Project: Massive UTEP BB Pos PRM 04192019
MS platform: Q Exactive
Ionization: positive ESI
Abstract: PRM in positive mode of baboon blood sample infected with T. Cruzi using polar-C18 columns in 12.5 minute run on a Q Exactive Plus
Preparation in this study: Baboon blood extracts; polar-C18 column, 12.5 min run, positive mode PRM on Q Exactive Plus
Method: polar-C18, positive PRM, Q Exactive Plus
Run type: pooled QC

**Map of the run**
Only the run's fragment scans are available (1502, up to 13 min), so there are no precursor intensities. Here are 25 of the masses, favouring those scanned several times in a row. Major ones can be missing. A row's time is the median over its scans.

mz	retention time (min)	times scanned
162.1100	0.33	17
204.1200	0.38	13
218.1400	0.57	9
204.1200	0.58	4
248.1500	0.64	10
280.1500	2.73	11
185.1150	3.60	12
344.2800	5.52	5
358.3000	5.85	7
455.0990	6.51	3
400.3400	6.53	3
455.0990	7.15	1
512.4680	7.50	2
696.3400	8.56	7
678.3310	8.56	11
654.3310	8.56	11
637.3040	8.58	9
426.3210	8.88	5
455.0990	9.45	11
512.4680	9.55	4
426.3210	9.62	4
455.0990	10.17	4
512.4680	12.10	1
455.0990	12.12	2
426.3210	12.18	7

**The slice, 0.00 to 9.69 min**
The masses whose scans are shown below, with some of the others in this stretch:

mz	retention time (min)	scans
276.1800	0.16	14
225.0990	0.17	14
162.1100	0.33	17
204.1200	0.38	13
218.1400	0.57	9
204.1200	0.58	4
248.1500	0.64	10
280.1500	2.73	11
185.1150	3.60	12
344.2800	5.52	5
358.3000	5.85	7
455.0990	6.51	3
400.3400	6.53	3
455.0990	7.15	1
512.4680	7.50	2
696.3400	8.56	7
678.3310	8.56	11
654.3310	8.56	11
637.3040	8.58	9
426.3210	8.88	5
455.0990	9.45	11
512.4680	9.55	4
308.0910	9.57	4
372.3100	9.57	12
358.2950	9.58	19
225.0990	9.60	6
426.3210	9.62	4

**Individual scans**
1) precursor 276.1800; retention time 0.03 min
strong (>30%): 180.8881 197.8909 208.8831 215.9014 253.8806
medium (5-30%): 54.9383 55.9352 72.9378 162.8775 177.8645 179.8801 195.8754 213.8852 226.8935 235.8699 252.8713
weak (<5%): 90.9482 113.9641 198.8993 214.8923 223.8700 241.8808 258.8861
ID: Reads as inorganic or metal-containing ion.

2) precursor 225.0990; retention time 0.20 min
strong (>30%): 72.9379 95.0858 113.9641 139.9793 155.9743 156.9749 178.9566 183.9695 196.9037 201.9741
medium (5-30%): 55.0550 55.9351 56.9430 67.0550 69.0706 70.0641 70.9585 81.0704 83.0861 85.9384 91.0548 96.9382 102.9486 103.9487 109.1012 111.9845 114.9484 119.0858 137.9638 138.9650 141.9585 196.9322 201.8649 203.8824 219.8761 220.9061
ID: Reads as inorganic or metal-containing ion.

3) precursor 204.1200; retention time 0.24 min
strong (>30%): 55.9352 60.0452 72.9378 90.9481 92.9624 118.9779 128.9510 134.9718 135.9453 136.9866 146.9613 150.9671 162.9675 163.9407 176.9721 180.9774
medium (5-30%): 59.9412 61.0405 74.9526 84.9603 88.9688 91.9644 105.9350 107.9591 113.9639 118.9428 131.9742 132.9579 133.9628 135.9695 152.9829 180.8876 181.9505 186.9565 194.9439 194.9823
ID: Reads as inorganic or metal-containing ion. A better scan would help confirm this.

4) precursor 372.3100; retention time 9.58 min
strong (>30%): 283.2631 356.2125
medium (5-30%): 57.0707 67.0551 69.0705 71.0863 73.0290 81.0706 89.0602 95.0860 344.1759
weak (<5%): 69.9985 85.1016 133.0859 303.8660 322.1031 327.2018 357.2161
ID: Ion formula probably C21H42NO4+. A better scan would help confirm this.
Peak assignments: 57.0707 C4H9+; 67.0551 C5H7+; 69.0705 C5H9+; 71.0863 C5H11+; 73.0290 C3H5O2+; 81.0706 C6H9+; 85.1016 C6H13+; 95.0860 C7H11+; 283.2631 C18H35O2+ (C3H7NO2 lost)

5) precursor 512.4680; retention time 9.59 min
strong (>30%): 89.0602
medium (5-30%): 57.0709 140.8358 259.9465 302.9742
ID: Ion formula probably C31H62NO4+.
Peak assignments: 57.0709 C4H9+

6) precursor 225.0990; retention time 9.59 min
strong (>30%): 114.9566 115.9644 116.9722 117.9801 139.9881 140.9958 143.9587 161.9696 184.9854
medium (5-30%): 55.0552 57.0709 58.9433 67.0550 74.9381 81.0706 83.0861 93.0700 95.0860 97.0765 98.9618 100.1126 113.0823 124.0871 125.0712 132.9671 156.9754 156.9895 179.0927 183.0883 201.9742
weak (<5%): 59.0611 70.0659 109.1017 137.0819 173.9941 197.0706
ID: Reads as inorganic or metal-containing ion. A better scan would help confirm this.

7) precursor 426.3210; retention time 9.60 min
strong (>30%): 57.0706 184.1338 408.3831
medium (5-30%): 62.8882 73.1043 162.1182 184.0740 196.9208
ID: Ion formula probably C24H44NO5+. A better scan would help confirm this.

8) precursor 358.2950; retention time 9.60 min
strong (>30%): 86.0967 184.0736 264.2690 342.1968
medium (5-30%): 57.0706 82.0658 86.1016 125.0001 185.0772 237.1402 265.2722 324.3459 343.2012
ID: No formula scored well. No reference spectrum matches.

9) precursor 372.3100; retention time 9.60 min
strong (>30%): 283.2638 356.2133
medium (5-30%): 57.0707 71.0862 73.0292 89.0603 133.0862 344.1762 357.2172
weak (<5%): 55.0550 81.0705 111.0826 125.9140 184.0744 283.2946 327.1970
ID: Ion formula probably C21H42NO4+. A better scan would help confirm this.
Peak assignments: 55.0550 C4H7+; 57.0707 C4H9+; 71.0862 C5H11+; 73.0292 C3H5O2+; 283.2638 C18H35O2+ (C3H7NO2 lost)

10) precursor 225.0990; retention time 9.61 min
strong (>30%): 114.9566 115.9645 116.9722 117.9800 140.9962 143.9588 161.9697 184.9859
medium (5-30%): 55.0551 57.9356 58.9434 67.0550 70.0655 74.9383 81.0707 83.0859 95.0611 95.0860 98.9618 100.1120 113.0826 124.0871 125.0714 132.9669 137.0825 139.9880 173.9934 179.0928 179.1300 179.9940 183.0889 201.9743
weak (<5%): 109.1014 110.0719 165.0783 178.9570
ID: Reads as inorganic or metal-containing ion. A better scan would help confirm this.

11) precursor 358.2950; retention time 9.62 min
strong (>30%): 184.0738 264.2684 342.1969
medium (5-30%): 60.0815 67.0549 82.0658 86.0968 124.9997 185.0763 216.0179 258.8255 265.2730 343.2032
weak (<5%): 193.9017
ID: No formula scored well. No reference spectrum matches.

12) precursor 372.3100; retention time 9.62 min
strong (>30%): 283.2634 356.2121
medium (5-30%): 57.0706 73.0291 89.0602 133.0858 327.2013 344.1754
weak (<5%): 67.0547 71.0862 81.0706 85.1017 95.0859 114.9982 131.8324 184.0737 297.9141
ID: Ion formula probably C21H42NO4+. A better scan would help confirm this.
Peak assignments: 57.0706 C4H9+; 71.0862 C5H11+; 73.0291 C3H5O2+; 95.0859 C7H11+; 283.2634 C18H35O2+ (C3H7NO2 lost)

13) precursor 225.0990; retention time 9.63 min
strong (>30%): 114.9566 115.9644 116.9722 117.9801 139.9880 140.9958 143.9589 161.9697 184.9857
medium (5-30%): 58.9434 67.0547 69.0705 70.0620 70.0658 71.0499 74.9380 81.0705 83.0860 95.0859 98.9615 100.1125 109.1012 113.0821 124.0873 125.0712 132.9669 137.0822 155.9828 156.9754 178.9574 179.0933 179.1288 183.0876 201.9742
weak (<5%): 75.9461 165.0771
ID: Reads as inorganic or metal-containing ion. A better scan would help confirm this.

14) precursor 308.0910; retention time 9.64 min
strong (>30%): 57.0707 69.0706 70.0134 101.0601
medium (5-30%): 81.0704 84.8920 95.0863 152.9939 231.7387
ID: No formula scored well. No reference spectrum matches.

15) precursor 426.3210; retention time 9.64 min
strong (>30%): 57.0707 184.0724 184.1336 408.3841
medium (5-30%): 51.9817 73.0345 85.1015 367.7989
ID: No formula scored well. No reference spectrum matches.

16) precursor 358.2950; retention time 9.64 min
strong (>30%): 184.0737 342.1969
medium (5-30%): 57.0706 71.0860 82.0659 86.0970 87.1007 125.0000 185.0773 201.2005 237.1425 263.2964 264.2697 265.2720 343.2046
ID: No formula scored well. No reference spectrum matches.

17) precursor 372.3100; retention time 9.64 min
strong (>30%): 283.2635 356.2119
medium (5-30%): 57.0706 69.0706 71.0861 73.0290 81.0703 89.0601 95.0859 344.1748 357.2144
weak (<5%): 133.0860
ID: Ion formula probably C21H42NO4+. A better scan would help confirm this.
Peak assignments: 57.0706 C4H9+; 69.0706 C5H9+; 71.0861 C5H11+; 73.0290 C3H5O2+; 81.0703 C6H9+; 95.0859 C7H11+; 283.2635 C18H35O2+ (C3H7NO2 lost)

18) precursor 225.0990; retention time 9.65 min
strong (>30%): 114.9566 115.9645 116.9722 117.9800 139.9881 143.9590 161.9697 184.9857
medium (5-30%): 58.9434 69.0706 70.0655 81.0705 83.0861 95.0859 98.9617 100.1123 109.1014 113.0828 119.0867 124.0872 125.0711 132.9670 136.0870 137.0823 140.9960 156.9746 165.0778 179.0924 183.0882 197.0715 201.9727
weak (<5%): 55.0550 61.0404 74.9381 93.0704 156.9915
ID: Reads as inorganic or metal-containing ion. A better scan would help confirm this.

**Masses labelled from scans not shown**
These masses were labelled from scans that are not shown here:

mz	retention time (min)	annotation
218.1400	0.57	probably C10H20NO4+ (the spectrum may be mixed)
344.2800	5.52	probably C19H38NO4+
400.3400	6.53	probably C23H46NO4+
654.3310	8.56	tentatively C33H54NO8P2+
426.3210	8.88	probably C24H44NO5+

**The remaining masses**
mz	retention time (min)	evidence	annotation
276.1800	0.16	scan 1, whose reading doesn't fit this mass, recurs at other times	unassigned (perhaps background, or a peak's tail)
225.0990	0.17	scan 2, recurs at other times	probably an inorganic or metal-containing ion (perhaps background, or a peak's tail)
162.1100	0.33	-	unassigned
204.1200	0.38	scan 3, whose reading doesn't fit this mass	unassigned
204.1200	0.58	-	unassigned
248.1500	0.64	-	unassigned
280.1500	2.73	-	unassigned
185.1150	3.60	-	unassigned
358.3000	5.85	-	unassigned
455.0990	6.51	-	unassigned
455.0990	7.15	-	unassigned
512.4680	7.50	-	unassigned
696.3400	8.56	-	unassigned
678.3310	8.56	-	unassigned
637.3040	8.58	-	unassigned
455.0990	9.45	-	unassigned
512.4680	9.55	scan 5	tentatively C31H62NO4+
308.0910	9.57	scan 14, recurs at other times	unassigned (perhaps background, or a peak's tail)
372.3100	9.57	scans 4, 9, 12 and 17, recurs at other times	tentatively C21H42NO4+ (perhaps background, or a peak's tail)
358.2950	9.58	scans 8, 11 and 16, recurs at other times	unassigned (perhaps background, or a peak's tail)
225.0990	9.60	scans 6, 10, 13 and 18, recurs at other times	probably an inorganic or metal-containing ion (perhaps background, or a peak's tail)
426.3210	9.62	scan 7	tentatively C24H44NO5+